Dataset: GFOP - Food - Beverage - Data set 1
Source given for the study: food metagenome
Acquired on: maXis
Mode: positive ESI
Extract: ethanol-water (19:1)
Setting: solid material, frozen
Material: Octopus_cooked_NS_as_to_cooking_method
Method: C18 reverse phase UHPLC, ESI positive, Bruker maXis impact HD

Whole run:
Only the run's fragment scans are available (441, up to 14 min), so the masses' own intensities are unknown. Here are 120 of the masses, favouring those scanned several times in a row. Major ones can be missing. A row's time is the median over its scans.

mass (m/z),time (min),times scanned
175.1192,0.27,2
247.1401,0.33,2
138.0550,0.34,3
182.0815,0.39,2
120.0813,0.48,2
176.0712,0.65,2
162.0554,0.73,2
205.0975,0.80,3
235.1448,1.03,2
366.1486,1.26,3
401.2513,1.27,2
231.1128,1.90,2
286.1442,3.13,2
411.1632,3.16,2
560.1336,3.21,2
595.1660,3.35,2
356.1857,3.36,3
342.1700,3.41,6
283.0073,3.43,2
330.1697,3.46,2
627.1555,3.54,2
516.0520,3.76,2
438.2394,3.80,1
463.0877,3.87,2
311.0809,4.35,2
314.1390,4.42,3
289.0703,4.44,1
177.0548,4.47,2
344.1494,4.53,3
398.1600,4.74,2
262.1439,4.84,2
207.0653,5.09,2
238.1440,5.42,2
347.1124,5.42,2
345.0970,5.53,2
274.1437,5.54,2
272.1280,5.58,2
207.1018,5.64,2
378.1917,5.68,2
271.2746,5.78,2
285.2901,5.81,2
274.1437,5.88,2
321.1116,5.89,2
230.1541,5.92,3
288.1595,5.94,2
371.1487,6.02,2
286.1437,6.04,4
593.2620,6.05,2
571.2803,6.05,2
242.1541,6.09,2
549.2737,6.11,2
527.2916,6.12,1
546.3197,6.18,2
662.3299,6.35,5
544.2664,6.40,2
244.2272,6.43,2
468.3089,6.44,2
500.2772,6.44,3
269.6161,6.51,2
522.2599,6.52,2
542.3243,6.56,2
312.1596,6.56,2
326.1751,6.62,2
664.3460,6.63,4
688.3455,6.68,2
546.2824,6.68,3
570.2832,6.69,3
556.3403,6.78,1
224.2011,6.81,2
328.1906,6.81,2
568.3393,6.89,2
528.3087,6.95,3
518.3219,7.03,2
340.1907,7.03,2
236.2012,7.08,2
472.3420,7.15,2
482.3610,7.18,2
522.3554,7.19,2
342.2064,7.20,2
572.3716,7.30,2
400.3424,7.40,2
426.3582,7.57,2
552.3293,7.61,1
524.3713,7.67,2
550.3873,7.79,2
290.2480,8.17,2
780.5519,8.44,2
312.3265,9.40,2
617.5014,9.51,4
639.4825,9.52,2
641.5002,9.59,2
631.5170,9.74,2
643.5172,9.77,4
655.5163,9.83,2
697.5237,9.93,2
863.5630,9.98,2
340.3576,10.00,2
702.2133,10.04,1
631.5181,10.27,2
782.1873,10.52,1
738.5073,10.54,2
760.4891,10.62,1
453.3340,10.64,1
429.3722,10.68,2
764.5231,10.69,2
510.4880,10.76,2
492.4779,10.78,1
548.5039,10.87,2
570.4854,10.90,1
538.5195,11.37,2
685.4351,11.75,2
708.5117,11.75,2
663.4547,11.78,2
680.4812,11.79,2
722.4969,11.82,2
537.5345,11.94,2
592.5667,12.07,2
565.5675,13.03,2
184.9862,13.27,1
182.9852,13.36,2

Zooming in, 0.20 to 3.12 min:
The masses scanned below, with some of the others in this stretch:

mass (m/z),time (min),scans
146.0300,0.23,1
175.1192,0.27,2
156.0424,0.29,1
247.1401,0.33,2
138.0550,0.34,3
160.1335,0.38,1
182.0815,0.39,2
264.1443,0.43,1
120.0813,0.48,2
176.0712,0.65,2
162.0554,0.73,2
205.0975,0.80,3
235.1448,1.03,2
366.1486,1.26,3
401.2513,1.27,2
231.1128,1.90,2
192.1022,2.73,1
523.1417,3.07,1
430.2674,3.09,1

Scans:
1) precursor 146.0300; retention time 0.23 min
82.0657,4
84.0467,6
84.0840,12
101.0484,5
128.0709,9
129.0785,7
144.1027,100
Formula: undetermined. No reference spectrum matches.

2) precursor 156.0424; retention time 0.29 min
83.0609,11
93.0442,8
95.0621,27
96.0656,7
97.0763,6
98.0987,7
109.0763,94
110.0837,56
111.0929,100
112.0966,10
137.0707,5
Formula: undetermined. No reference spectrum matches.

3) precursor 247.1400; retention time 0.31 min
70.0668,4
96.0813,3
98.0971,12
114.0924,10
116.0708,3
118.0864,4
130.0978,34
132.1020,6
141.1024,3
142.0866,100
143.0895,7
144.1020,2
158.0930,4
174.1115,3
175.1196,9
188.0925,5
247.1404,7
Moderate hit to Octopine, CC(NC(CCCN=C(N)N)C(=O)O)C(=O)O; C9H18N4O4 as [M+H]+. The formula is firmer than the structure.
Peak assignments: 247.1404 C9H19N4O4+ precursor; 188.0925 C8H14NO4+; 175.1196 C6H15N4O2+; 158.0930 C6H12N3O2+; 144.1020 C7H14NO2+; 142.0866 C7H12NO2+; 141.1024 C7H13N2O+; 130.0978 C5H12N3O+; 116.0708 C5H10NO2+; 98.0971 C6H12N+

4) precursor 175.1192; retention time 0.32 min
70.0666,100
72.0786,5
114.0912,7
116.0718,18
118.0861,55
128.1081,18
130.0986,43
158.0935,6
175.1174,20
Composition C6H15N4O2+; not identified further.

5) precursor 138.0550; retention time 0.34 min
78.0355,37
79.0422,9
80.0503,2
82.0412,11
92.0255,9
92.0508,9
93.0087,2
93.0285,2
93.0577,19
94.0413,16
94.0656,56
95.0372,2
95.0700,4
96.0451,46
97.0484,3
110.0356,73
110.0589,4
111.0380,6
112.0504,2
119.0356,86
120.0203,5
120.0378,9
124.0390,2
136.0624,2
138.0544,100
Composition C7H8NO2+; not identified further. (p = 1.00). Likely class: Pyridines and derivatives.
Peak assignments: 138.0544 C7H8NO2+ precursor; 110.0356 C6H6O2+•; 96.0451 C5H6NO+; 94.0656 C6H8N+; 94.0413 C6H6O+•; 93.0577 C6H7N+•; 79.0422 C5H5N+•

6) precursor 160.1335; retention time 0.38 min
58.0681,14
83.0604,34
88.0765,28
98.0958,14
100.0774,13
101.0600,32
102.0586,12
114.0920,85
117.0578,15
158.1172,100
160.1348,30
Best ion formula, uncertain: C8H18NO2+.

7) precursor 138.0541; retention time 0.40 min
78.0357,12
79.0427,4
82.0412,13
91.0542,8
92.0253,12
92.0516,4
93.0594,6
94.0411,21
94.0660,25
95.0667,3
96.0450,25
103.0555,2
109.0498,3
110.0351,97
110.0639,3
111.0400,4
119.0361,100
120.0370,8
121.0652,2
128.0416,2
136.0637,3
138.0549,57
Small ions: 110.0351 C4H4N3O+, 96.0450 C5H6NO+, 94.0660 C6H8N+, 91.0542 C7H7+. Formula: undetermined. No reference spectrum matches.

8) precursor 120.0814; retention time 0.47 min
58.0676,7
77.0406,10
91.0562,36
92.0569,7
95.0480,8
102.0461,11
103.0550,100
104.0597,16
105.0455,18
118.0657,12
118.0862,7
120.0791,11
Composition C8H10N+; not identified further. This scan alone may not settle the call. (p = 0.94).
Peak assignments: 103.0550 C8H7+; 102.0461 C8H6+•

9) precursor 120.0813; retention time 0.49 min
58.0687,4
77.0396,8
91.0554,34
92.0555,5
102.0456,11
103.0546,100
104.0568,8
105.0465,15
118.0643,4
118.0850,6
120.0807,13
Composition C8H10N+; not identified further. This scan alone may not settle the call. (p = 0.97).
Peak assignments: 120.0807 C8H10N+ precursor; 103.0546 C8H7+; 91.0554 C7H7+; 77.0396 C6H5+

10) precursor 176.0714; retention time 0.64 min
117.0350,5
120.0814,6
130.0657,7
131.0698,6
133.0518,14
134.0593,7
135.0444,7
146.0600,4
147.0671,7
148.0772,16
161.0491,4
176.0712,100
Best ion formula, uncertain: C10H10NO2+. Possibly formed in the source.

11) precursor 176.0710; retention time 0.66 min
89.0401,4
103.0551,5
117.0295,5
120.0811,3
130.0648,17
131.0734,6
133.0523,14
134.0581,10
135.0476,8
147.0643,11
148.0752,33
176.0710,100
Composition C10H10NO2+; not identified further. Possibly formed in the source. (p = 0.92).
Peak assignments: 176.0710 C10H10NO2+ precursor; 148.0752 C9H10NO+; 133.0523 C8H7NO+•; 131.0734 C9H9N+•; 130.0648 C9H8N+; 120.0811 C8H10N+; 103.0551 C8H7+

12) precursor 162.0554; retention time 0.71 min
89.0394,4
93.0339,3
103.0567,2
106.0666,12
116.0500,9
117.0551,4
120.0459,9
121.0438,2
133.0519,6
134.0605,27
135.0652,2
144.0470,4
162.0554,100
Best ion formula, uncertain: C9H8NO2+. Possibly formed in the source. (p = 0.79).
Peak assignments: 162.0554 C9H8NO2+ precursor; 134.0605 C8H8NO+; 133.0519 C8H7NO+•; 116.0500 C8H6N+; 93.0339 C6H5O+; 89.0394 C7H5+

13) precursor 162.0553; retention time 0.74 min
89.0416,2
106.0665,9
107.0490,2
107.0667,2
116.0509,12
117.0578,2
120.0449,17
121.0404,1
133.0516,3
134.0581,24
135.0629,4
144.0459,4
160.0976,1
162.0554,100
Best ion formula, uncertain: C9H8NO2+. Possibly formed in the source.

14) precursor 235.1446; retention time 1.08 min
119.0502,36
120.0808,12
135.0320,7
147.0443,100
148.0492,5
[M+H]+ of C13H18N2O2; best candidate, uncertain: Coumaroyl putrescin, NCCCCNC(=O)C=Cc1ccc(O)cc1. (p = 0.57).
Ranked candidates for C13H18N2O2 [M+H]+: Coumaroyl putrescin, NCCCCNC(=O)C=Cc1ccc(O)cc1, p=0.57; something else, p=0.43
Peak assignments: 147.0443 C9H7O2+; 120.0808 C8H10N+; 119.0502 C8H7O+

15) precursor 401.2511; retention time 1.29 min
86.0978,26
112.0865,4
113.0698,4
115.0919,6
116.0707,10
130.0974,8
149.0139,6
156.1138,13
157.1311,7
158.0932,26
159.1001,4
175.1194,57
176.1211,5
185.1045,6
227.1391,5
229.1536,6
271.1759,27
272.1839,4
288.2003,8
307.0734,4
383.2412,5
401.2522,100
Likely formula C17H32N6O5 ([M+H]+, ion C17H33N6O5+). (p = 0.96). Likely class: Polypeptides.
Peak assignments: 401.2522 C17H33N6O5+ precursor; 383.2412 C17H31N6O4+; 271.1759 C12H23N4O3+; 227.1391 C11H19N2O3+; 185.1045 C7H13N4O2+; 175.1194 C6H15N4O2+; 158.0932 C6H12N3O2+; 156.1138 C7H14N3O+; 130.0974 C5H12N3O+; 116.0707 C5H10NO2+; 112.0865 C5H10N3+

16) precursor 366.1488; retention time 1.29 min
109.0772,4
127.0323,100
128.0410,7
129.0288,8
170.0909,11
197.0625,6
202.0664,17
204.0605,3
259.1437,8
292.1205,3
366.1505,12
Tentative formulas, best first: C17H24N3O4S+ 0.37. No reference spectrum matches.

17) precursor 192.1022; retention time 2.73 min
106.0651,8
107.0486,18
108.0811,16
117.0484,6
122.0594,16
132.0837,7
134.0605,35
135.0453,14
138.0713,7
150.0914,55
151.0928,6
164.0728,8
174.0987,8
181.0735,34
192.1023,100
Composition C11H14NO2+; not identified further. This scan alone may not settle the call. (p = 0.98).
Peak assignments: 192.1023 C11H14NO2+ precursor; 150.0914 C9H12NO+; 135.0453 C8H7O2+; 134.0605 C8H8NO+; 122.0594 C7H8NO+; 108.0811 C7H10N+; 107.0486 C7H7O+; 106.0651 C7H8N+

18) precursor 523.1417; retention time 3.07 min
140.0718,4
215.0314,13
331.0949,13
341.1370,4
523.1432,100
[M+Na]+ of C22H28O13; probably COc1cc2ccc(=O)oc2cc1OC1OC(COC2OC(C)C(O)C(O)C2O)C(O)C(O)C1O or a near isomer. (p = 0.78).
Ranked candidates for C22H28O13 [M+Na]+: COc1cc2ccc(=O)oc2cc1OC1OC(COC2OC(C)C(O)C(O)C2O)C(O)C(O)C1O, p=0.42; COc1cc(OC2OC(COC3OC(C)C(O)C(O)C3O)C(O)C(O)C2O)c2oc(=O)ccc2c1, p=0.12; COc1cc2ccc(=O)oc2cc1OC1OC(CO)C(O)C(O)C1OC1OC(C)C(O)C(O)C1O, p=0.06; COc1cc2ccc(=O)oc2cc1OC1OC(COC2OC(CO)C(O)C(O)C2O)CC(O)C1O (in silico), p=0.03; something else, p=0.37
Peak assignments: 523.1432 C22H28NaO13+ precursor; 341.1370 C18H22NaO5+; 215.0314 C10H8NaO4+

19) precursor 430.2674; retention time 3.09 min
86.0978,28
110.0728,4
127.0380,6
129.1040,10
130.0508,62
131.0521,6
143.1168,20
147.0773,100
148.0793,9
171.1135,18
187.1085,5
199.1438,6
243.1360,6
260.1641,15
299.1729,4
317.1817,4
Likely formula C19H35N5O6 ([M+H]+, ion C19H36N5O6+). (p = 0.97). Likely class: Polypeptides.
Ranked candidates for C19H35N5O6 [M+H]+: CC(C)CC(NC(=O)C(NC(=O)C(C)N)C(C)C)C(=O)NC(CCC(N)=O)C(=O)O (in silico), p=0.09; CCC(C)C(NC(=O)C(NC(=O)C(C)N)C(C)C)C(=O)NC(CCC(N)=O)C(=O)O (in silico), p=0.03; something else, p=0.88
Peak assignments: 317.1817 C13H25N4O5+; 299.1729 C13H23N4O4+; 260.1641 C16H22NO2+; 199.1438 C10H19N2O2+; 187.1085 C8H15N2O3+; 171.1135 C8H15N2O2+; 147.0773 C5H11N2O3+; 130.0508 C5H8NO3+

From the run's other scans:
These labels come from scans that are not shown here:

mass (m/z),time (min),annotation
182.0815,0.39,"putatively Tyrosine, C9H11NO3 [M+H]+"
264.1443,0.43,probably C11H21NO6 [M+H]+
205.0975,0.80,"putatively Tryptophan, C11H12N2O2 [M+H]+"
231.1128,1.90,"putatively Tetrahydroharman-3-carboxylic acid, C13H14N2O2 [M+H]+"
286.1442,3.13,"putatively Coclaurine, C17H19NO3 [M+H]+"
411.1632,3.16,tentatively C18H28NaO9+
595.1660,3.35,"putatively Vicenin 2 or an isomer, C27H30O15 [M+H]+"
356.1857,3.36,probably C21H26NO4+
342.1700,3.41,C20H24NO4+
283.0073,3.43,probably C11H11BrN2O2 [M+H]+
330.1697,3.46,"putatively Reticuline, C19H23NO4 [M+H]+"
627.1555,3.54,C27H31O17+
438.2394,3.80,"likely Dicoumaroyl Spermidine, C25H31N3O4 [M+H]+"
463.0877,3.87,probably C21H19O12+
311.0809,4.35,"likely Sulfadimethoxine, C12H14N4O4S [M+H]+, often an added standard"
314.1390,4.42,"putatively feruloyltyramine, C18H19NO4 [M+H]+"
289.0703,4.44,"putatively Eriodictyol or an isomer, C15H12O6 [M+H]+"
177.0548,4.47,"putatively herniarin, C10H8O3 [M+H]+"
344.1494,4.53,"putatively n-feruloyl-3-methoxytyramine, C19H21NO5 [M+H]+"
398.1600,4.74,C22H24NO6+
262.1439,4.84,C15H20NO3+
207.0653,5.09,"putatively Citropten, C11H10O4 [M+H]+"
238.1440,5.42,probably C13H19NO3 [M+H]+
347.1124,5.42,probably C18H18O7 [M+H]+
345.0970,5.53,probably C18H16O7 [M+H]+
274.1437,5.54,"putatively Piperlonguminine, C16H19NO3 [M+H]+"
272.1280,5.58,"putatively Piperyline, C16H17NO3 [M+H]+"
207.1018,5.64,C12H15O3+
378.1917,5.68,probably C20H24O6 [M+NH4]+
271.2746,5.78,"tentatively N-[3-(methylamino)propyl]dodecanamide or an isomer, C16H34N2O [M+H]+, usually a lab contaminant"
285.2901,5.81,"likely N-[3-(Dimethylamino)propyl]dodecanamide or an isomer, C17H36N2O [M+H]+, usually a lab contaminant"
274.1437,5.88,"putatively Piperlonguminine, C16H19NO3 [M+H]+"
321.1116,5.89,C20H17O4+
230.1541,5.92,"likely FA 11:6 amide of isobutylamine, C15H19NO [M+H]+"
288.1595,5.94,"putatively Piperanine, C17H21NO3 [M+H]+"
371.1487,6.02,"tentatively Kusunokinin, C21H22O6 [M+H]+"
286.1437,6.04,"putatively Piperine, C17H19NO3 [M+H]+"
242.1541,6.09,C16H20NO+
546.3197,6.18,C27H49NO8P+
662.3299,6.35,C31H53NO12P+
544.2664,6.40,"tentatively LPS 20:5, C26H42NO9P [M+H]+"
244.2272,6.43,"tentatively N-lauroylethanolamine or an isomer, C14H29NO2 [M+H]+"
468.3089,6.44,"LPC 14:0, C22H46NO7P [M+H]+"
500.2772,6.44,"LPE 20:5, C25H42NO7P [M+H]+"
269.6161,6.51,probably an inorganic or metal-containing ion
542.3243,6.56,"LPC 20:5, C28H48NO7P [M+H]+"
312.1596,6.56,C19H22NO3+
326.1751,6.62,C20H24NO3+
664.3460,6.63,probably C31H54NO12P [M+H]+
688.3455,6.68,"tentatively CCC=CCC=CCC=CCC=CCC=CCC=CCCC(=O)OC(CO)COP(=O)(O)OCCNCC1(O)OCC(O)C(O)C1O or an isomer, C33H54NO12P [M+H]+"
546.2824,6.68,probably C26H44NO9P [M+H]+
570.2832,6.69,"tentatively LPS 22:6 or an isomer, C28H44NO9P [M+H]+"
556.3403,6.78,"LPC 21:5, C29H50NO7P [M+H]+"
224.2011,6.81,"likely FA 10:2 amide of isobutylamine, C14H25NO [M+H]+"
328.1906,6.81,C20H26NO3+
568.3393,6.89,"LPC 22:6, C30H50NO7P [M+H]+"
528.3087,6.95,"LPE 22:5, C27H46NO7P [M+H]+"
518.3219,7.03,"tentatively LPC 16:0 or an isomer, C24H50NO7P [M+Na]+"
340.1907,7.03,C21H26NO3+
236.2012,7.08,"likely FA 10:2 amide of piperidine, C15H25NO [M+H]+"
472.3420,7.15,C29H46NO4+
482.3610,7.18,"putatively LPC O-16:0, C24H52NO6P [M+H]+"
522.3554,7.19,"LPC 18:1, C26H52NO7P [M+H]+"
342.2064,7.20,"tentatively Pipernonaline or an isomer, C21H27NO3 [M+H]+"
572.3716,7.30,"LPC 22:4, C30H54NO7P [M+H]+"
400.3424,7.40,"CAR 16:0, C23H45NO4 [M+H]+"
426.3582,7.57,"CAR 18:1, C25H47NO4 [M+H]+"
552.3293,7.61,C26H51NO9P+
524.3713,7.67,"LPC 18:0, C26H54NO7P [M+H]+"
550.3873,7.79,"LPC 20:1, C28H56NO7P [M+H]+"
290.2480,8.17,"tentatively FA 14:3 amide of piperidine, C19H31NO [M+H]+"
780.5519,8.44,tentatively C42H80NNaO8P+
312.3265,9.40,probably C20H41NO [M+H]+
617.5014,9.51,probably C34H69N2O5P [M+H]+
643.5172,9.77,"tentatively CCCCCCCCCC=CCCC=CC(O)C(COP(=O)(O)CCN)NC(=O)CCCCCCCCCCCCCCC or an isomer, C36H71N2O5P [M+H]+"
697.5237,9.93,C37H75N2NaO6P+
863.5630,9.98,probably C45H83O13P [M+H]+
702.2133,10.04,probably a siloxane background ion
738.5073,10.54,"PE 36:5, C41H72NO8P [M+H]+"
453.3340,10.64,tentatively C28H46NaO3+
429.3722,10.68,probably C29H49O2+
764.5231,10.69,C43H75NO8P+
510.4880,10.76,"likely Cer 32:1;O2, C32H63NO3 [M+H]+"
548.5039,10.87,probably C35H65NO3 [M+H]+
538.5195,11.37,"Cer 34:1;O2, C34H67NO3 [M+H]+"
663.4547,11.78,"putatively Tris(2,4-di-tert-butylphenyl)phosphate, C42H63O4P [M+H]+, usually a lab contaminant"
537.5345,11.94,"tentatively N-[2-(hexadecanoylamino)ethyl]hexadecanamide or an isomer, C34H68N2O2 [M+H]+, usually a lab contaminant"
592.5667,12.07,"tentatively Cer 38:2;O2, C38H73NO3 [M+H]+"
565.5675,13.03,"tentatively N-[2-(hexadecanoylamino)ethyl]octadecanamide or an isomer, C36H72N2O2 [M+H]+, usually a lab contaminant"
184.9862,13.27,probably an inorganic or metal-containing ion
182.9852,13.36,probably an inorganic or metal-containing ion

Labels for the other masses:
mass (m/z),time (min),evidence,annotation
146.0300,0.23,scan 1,unknown
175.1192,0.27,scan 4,probably C6H15N4O2+
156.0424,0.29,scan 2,unknown
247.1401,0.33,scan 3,"tentatively Octopine or an isomer, C9H18N4O4 [M+H]+"
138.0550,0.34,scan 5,C7H8NO2+
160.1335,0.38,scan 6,tentatively C8H18NO2+
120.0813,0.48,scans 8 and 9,probably C8H10N+
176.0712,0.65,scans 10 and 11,tentatively C10H10NO2+
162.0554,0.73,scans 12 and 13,tentatively C9H8NO2+
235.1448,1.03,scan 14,"tentatively Coumaroyl putrescin, C13H18N2O2 [M+H]+"
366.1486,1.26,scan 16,unknown
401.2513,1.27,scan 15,probably C17H32N6O5 [M+H]+
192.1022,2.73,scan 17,probably C11H14NO2+
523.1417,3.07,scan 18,"likely COc1cc2ccc(=O)oc2cc1OC1OC(COC2OC(C)C(O)C(O)C2O)C(O)C(O)C1O or an isomer, C22H28O13 [M+Na]+"
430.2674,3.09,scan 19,probably C19H35N5O6 [M+H]+
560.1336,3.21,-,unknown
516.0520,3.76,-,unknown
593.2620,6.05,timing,probably [2M+Na]+ of the molecule that gives 286.1437 (putatively Piperine)
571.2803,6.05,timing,probably [2M+H]+ of the molecule that gives 286.1437 (putatively Piperine)
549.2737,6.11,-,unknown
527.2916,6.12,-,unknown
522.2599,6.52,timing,probably [M+Na]+ of the molecule that gives 500.2772 (LPE 20:5)
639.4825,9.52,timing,probably [M+Na]+ of the molecule that gives 617.5014 (C34H69N2O5P)
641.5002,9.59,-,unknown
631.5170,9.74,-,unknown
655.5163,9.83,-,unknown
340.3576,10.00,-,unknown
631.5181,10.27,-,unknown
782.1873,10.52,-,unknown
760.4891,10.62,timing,probably [M+Na]+ of the molecule that gives 738.5073 (PE 36:5)
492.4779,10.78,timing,probably [M+H-H2O]+ of the molecule that gives 510.4880 (likely Cer 32:1;O2)
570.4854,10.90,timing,probably [M+Na]+ of the molecule that gives 548.5039 (C35H65NO3)
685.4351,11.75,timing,"probably [M+Na]+ of the molecule that gives 663.4547 (putatively Tris(2,4-di-tert-butylphenyl)phosphate), usually a lab contaminant"
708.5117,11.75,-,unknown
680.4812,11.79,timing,"probably [M+NH4]+ of the molecule that gives 663.4547 (putatively Tris(2,4-di-tert-butylphenyl)phosphate), usually a lab contaminant"
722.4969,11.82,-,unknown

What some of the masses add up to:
- At 6.04 min, 3 masses probably come from one molecule, putatively Piperine (C17H19NO3): 286.1437 [M+H]+, 571.2803 [2M+H]+ and 593.2620 [2M+Na]+.
- At 6.44 min, 2 masses probably come from one molecule, LPE 20:5 (C25H42NO7P): 500.2772 [M+H]+ and 522.2599 [M+Na]+.
- At 9.51 min, 2 masses probably come from one molecule, C34H69N2O5P: 617.5014 [M+H]+ and 639.4825 [M+Na]+.
- At 10.54 min, 2 masses probably come from one molecule, PE 36:5 (C41H72NO8P): 738.5073 [M+H]+ and 760.4891 [M+Na]+.
- At 10.76 min, 2 masses probably come from one molecule, likely Cer 32:1;O2 (C32H63NO3): 510.4880 [M+H]+ and 492.4779 [M+H-H2O]+.
- At 10.87 min, 2 masses probably come from one molecule, C35H65NO3: 548.5039 [M+H]+ and 570.4854 [M+Na]+.
- At 11.78 min, 3 masses probably come from one molecule, putatively Tris(2,4-di-tert-butylphenyl)phosphate (C42H63O4P), usually a lab contaminant: 663.4547 [M+H]+, 685.4351 [M+Na]+ and 680.4812 [M+NH4]+.